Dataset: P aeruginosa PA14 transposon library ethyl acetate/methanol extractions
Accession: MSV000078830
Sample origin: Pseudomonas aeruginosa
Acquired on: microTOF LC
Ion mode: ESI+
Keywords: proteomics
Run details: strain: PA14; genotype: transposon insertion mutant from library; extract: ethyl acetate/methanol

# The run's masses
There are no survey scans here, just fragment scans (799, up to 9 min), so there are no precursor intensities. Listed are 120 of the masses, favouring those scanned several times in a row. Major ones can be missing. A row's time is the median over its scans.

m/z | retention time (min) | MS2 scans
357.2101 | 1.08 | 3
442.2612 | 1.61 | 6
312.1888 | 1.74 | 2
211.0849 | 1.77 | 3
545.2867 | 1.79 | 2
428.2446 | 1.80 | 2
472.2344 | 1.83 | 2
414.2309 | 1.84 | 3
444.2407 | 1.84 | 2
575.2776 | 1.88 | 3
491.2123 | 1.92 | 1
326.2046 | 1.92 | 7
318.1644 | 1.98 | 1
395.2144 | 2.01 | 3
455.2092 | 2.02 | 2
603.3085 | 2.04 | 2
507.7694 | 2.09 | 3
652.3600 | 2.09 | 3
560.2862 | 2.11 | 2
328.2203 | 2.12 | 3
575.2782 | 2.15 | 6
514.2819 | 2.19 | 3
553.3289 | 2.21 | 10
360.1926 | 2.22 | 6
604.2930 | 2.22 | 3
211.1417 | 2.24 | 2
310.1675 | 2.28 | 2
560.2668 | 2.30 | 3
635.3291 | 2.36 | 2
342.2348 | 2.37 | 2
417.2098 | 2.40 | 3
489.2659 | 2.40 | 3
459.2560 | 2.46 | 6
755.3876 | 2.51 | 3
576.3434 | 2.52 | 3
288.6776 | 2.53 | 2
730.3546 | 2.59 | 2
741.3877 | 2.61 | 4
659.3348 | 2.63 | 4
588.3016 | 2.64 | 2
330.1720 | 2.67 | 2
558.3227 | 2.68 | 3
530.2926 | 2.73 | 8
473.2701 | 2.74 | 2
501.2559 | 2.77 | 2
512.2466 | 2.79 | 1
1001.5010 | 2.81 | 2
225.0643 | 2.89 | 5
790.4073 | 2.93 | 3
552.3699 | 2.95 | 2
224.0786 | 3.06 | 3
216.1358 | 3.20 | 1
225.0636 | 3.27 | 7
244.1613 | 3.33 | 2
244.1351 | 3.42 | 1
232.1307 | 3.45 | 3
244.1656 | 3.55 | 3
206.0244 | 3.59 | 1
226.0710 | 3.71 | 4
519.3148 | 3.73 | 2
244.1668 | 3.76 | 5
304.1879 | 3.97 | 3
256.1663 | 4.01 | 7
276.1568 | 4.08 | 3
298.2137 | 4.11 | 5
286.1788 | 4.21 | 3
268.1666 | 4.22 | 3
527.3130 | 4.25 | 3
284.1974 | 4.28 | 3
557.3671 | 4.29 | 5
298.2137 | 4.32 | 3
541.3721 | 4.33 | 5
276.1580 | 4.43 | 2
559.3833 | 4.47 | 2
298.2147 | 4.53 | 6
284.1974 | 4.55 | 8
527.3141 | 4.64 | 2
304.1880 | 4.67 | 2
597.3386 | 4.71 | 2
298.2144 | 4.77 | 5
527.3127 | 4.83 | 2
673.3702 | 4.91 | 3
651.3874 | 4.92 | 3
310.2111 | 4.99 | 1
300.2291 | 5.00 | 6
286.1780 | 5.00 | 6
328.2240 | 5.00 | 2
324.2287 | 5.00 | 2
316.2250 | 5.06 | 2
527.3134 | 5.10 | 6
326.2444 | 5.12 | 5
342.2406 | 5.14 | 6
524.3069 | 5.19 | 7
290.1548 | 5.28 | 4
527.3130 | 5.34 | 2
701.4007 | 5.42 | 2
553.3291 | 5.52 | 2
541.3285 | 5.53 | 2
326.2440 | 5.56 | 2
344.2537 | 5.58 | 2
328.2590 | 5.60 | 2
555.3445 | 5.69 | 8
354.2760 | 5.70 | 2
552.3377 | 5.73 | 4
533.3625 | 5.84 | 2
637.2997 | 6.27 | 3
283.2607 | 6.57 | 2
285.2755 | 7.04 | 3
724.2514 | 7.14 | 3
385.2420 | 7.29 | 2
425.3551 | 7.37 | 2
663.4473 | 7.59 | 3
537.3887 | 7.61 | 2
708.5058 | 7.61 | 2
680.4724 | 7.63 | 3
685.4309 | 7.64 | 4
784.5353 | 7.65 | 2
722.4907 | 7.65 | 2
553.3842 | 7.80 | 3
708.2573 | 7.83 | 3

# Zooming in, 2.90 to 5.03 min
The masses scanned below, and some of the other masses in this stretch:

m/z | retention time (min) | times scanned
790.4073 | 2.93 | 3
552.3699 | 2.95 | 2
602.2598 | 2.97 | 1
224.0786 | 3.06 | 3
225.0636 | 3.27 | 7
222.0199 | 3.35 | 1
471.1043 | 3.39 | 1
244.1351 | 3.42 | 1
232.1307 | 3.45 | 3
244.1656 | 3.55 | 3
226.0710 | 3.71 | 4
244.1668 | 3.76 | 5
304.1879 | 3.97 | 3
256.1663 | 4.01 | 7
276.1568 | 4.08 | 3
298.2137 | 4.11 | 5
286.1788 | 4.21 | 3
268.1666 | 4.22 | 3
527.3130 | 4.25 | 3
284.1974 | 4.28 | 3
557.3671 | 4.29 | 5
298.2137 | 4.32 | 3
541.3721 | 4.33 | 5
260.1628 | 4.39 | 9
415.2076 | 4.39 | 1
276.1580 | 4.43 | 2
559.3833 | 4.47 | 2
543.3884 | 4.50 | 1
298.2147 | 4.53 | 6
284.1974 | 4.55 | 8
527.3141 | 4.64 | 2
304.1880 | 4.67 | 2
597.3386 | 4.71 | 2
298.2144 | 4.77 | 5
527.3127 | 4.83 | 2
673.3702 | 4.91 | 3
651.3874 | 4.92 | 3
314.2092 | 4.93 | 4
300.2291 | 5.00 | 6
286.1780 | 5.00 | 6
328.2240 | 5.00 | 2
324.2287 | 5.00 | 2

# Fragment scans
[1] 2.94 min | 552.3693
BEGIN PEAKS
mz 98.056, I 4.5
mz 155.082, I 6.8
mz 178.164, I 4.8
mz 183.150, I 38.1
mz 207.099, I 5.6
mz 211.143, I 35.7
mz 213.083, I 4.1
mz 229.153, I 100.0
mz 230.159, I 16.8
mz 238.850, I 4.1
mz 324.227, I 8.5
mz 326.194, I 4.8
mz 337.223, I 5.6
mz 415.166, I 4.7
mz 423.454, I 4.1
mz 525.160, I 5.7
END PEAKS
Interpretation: C28H50N5O6+; most likely C28H49N5O6 as [M+H]+. No structure assigned. Confidence 0.86.
Peak formulas, by exact mass: 337.223 C17H29N4O3+ | 326.194 C17H28NO5+ | 229.153 C11H21N2O3+ | 213.083 C4H13N4O6+ | 211.143 C11H19N2O2+ | 207.099 C7H15N2O5+ | 183.150 C10H19N2O+ | 155.082 C7H11N2O2+
Structure candidates for C28H49N5O6 [M+H]+, most likely first: CCC(C)C(N)C(=O)N1CCCC1C(=O)NC(C(=O)N1CCCC1C(=O)NC(C(=O)O)C(C)CC)C(C)CC (in silico) 0.15 | CC(C)CC(N)C(=O)N1CCCC1C(=O)NC(CC(C)C)C(=O)N1CCCC1C(=O)NC(CC(C)C)C(=O)O 0.07 | something else 0.78

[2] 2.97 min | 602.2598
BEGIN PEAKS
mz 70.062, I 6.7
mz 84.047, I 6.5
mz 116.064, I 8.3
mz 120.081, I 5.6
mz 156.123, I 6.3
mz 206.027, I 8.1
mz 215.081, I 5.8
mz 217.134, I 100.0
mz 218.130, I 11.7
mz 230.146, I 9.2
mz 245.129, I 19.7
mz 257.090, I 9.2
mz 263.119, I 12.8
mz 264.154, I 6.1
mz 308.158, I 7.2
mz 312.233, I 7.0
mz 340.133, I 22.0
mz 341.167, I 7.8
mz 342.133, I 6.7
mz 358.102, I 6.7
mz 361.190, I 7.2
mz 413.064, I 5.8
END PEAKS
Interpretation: C29H40N5O7S+; most likely C29H39N5O7S as [M+H]+. No structure assigned. This scan alone may not settle the call. Confidence 0.75.
Peak formulas, by exact mass: 413.064 C21H17O7S+ (C8H23N5 lost) | 358.102 C17H16N3O6+ | 230.146 C9H20N5S+ | 217.134 C13H17N2O+ | 206.027 C10H8NO2S+ | 156.123 C6H14N5+ | 120.081 C8H10N+
Structure candidates for C29H39N5O7S [M+H]+, most likely first: CSCCC(NC(=O)C1CCC(=O)N1)C(=O)N1CCCC1C(=O)NC(Cc1ccccc1)C(=O)N1CCCC1C(=O)O (in silico) 0.16 | something else 0.84

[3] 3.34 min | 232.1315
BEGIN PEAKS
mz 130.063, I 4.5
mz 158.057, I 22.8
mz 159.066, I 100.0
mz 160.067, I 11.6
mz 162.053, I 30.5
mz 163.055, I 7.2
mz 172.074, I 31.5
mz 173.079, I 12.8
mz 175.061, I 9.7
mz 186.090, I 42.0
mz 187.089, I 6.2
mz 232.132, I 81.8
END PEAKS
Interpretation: Tentatively 1-hydroxy-2-pentylquinolin-4-one, CCCCCc1cc(=O)c2ccccc2n1O (C14H17NO2, [M+H]+). Confidence 0.58.
Peak formulas, by exact mass: 232.132 precursor | 186.090 C12H12NO+ (C2H6O lost) | 172.074 C11H10NO+ (C3H8O lost) | 162.053 C9H8NO2+ (C5H10 lost) | 130.063 C9H8N+ (C5H10O2 lost)
Structure candidates for C14H17NO2 [M+H]+, most likely first: 1-hydroxy-2-pentylquinolin-4-one, CCCCCc1cc(=O)c2ccccc2n1O 0.58 | something else 0.42

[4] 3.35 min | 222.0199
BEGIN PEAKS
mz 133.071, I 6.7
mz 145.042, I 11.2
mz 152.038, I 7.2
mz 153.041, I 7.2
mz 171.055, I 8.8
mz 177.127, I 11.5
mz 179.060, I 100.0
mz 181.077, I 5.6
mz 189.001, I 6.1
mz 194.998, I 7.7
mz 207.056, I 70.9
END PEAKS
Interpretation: Reads as metal adduct ion. Confidence 0.72.

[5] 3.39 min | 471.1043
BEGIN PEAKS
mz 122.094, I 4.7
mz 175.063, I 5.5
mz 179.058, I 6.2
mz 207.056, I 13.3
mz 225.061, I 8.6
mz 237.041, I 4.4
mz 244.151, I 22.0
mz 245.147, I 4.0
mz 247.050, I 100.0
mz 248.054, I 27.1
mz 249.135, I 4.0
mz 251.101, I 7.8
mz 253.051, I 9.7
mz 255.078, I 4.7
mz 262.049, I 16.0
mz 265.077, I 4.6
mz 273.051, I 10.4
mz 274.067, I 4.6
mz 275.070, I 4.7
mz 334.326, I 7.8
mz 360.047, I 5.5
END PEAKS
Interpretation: Ion formula probably C26H16N4NaO4+. This scan alone may not settle the call. Confidence 0.84.
Peak formulas, by exact mass: 273.051 C16H10NaO3+ (C10H6N4O lost) | 207.056 C13H7N2O+

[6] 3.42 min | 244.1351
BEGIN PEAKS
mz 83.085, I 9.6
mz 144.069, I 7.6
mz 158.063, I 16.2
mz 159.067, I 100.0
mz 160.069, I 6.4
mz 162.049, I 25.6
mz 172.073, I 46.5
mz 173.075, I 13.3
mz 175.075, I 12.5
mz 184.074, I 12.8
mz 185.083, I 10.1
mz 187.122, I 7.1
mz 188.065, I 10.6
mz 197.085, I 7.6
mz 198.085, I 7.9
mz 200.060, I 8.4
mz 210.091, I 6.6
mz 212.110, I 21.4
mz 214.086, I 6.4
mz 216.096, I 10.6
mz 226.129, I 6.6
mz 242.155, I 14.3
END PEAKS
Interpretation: C15H18NO2+; most likely C15H17NO2 as [M+H]+. No structure assigned.

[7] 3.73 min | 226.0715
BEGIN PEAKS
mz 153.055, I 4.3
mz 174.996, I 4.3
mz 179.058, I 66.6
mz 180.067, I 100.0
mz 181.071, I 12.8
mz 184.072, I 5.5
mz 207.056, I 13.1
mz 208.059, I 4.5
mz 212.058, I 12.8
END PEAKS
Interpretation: Tentatively phenazine-1-carboxylic acid, O=C(O)c1cccc2nc3ccccc3nc12 (C13H8N2O2, [M+H]+). What was isolated is the M+1 isotope of that ion. Confidence 0.66.

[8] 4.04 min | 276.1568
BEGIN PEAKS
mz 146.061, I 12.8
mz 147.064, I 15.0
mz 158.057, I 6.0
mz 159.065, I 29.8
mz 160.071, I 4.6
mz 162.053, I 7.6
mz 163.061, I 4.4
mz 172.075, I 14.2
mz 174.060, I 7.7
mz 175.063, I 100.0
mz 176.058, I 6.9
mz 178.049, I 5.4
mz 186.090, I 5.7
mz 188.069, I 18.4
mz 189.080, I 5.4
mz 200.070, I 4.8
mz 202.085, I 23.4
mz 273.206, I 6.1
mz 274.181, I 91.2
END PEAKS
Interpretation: C16H22NO3+; most likely C16H21NO3 as [M+H]+. No structure assigned. Confidence 0.86.
Peak formulas, by exact mass: 202.085 C12H12NO2+ (C4H10O lost) | 188.069 C11H10NO2+ (C5H12O lost) | 186.090 C12H12NO+ (C4H10O2 lost) | 178.049 C9H8NO3+ (C7H14 lost) | 172.075 C11H10NO+ (C5H12O2 lost) | 146.061 C9H8NO+ (C7H14O2 lost)
Structure candidates, most likely first: 2-heptyl-1,3-dihydroxyquinolin-4-one, CCCCCCCc1c(O)c(=O)c2ccccc2n1O as [M+H]+ 0.14 | 1-hydroxy-2-(7-hydroxyheptyl)quinolin-1-ium-4-ol, OCCCCCCCc1cc(O)c2ccccc2[n+]1O as [M+H]+ 0.11 | 3-hydroxy-2-(7-hydroxyheptyl)-1H-quinolin-4-one, OCCCCCCCc1nc2ccccc2c(O)c1O as [M+H]+ (in silico) 0.11 | something else 0.64

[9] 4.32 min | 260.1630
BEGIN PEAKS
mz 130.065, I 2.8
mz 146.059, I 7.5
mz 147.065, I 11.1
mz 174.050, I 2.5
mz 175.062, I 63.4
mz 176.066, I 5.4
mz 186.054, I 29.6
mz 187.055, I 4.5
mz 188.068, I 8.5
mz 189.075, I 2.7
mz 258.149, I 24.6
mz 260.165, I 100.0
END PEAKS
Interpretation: C16H22NO2+; most likely C16H21NO2 as [M+H]+. No structure assigned.

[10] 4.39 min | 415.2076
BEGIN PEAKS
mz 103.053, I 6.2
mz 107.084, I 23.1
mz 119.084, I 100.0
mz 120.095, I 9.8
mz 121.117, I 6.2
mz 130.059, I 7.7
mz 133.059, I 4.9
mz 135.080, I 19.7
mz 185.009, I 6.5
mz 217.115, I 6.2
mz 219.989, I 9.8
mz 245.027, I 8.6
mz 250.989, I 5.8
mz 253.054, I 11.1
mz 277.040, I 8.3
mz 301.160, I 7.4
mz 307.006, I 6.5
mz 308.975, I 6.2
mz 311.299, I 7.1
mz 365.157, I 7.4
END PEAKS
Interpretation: Ion formula probably C22H32NaO6+. Confidence 0.82.
Peak formulas, by exact mass: 301.160 C13H26NaO6+ (C9H6 lost) | 185.009 C7H5O6+

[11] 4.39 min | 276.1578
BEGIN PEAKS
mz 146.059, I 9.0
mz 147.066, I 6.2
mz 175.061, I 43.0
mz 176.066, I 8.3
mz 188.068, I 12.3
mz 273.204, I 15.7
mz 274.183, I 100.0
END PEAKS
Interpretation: C16H22NO3+; most likely C16H21NO3 as [M+H]+. No structure assigned. Much of the strong signal is not assigned to this ion.

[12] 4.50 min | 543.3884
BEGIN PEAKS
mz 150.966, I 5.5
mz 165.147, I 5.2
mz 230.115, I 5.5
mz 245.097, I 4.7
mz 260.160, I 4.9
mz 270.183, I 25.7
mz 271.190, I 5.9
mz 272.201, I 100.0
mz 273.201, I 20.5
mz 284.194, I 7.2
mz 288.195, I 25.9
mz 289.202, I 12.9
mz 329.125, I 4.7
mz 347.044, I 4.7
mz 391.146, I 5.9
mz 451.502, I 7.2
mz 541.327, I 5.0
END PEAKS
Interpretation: Ion formula probably C36H51N2O2+. Confidence 0.82.
Peak formulas, by exact mass: 288.195 C18H26NO2+ | 272.201 C18H26NO+ | 270.183 C18H24NO+ | 245.097 C18H13O+

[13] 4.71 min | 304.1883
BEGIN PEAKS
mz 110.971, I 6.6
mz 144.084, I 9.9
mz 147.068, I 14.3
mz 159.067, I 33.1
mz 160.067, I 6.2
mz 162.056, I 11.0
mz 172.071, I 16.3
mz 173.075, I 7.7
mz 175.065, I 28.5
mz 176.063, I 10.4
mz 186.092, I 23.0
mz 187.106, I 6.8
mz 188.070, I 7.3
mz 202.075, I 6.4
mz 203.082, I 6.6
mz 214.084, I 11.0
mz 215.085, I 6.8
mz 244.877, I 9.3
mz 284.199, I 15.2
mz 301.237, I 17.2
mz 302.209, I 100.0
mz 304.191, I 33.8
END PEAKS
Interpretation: The ion is C18H26NO3+. Much of the strong signal is not assigned to this ion.

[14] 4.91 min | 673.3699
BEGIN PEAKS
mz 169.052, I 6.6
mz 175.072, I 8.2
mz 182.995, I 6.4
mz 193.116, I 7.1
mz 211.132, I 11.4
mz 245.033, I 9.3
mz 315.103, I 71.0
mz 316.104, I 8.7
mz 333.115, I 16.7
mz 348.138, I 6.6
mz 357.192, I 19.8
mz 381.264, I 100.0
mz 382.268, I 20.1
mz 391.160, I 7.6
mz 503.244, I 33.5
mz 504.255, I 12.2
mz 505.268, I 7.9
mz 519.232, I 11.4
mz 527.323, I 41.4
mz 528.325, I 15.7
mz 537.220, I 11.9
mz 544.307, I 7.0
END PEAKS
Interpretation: Tentatively Rha-Rha-C10-C10, CCCCCCCC(CC(=O)O)OC(=O)CC(CCCCCCC)OC1OC(C)C(O)C(O)C1OC1OC(C)C(O)C(O)C1O or a related isomer (C32H58O13, [M+Na]+). Confidence 0.63. Likely class: Fatty Acyls.
Peak formulas, by exact mass: 175.072 C9H12NaO2+

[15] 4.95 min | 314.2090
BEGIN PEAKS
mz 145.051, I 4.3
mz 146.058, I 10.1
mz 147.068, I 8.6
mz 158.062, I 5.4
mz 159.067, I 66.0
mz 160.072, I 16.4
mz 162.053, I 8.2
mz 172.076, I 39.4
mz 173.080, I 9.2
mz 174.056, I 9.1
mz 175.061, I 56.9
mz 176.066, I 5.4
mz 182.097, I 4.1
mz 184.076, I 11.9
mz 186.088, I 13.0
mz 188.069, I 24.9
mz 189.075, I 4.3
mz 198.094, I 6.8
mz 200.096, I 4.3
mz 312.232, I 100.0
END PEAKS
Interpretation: C20H28NO2+; most likely C20H27NO2 as [M+H]+. No structure assigned. Confidence 0.95.
Peak formulas, by exact mass: 188.069 C11H10NO2+ (C9H18 lost) | 184.076 C12H10NO+ (C8H18O lost) | 182.097 C13H12N+ (C7H16O2 lost) | 174.056 C10H8NO2+ (C10H20 lost) | 172.076 C11H10NO+ (C9H18O lost) | 162.053 C9H8NO2+ (C11H20 lost) | 158.062 C10H8NO+ (C10H20O lost)

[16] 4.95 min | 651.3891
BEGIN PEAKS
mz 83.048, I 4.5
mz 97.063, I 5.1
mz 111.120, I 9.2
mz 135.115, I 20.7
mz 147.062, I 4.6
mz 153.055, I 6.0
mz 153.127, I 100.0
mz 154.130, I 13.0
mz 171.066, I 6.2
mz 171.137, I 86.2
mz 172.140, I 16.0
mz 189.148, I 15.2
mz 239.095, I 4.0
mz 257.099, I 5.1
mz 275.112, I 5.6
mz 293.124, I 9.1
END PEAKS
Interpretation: Appears at about the same time as scan 14, and together they fit one molecule, C32H58O13, as [M+Na]+ there and [M+H]+ here. Tentatively Rha-Rha-C10-C10, CCCCCCCC(CC(=O)O)OC(=O)CC(CCCCCCC)OC1OC(C)C(O)C(O)C1OC1OC(C)C(O)C(O)C1O or a related isomer (C32H58O13, [M+H]+). Confidence 0.61.
Peak formulas, by exact mass: 293.124 C12H21O8+ | 275.112 C12H19O7+ | 189.148 C10H21O3+ | 171.137 C10H19O2+ | 171.066 C8H11O4+ | 153.127 C10H17O+ | 153.055 C8H9O3+ | 135.115 C10H15+ | 97.063 C6H9O+ | 83.048 C5H7O+

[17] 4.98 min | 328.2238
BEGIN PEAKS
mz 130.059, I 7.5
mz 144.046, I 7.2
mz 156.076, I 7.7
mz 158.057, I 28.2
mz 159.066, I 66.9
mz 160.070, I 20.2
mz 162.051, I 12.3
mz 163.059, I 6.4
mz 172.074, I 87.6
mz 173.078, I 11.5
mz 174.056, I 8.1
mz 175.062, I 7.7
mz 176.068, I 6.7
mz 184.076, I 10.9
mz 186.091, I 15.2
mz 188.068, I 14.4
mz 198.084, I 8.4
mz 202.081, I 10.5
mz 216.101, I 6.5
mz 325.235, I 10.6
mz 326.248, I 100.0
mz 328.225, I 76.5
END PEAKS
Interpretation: C21H30NO2+; most likely C21H29NO2 as [M+H]+. No structure assigned.

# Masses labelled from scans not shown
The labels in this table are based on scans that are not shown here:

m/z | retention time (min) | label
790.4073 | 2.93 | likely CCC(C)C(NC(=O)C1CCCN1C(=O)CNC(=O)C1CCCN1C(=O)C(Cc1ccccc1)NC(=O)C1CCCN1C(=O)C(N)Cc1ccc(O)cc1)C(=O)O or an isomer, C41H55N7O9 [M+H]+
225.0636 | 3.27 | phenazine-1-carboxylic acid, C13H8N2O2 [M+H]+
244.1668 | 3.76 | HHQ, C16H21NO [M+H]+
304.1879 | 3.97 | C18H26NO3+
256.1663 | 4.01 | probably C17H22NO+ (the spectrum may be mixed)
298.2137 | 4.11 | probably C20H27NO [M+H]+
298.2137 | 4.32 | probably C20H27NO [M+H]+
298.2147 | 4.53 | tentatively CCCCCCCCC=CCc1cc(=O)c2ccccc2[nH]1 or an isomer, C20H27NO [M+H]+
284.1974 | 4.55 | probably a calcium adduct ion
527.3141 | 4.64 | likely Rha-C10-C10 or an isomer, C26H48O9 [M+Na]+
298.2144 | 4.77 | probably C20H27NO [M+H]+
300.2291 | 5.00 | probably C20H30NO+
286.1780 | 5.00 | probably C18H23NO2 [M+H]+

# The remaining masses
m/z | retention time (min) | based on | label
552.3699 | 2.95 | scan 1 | probably C28H49N5O6 [M+H]+
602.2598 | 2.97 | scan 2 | probably C29H39N5O7S [M+H]+
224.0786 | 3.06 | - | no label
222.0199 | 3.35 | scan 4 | probably a metal adduct ion
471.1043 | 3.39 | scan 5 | tentatively C26H16N4NaO4+
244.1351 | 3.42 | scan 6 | probably C15H17NO2 [M+H]+
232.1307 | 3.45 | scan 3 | tentatively 1-hydroxy-2-pentylquinolin-4-one, C14H17NO2 [M+H]+
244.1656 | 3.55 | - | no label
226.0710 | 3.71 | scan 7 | perhaps an isotope peak of C13H9N2O2+
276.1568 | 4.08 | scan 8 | probably C16H21NO3 [M+H]+
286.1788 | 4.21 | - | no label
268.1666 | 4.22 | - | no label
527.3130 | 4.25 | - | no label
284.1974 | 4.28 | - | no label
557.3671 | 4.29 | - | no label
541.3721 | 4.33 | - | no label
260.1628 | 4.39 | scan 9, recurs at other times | probably C16H21NO2 [M+H]+ (perhaps background, or a peak's tail)
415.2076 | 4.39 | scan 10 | tentatively C22H32NaO6+
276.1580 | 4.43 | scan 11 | probably C16H21NO3 [M+H]+ (the spectrum may be mixed)
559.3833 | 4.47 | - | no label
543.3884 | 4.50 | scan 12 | tentatively C36H51N2O2+
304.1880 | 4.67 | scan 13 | probably C18H26NO3+ (the spectrum may be mixed)
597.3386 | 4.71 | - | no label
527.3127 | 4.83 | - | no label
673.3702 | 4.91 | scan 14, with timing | probably [M+Na]+ of the molecule that gives 651.3874 (tentatively Rha-Rha-C10-C10 or an isomer)
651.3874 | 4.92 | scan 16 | tentatively Rha-Rha-C10-C10 or an isomer, C32H58O13 [M+H]+
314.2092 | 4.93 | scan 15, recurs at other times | probably C20H27NO2 [M+H]+ (perhaps background, or a peak's tail)
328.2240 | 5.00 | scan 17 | probably C21H29NO2 [M+H]+
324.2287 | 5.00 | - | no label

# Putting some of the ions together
- At 4.92 min, 2 masses probably come from one molecule, tentatively Rha-Rha-C10-C10 or an isomer (C32H58O13): 651.3874 [M+H]+ and 673.3702 [M+Na]+.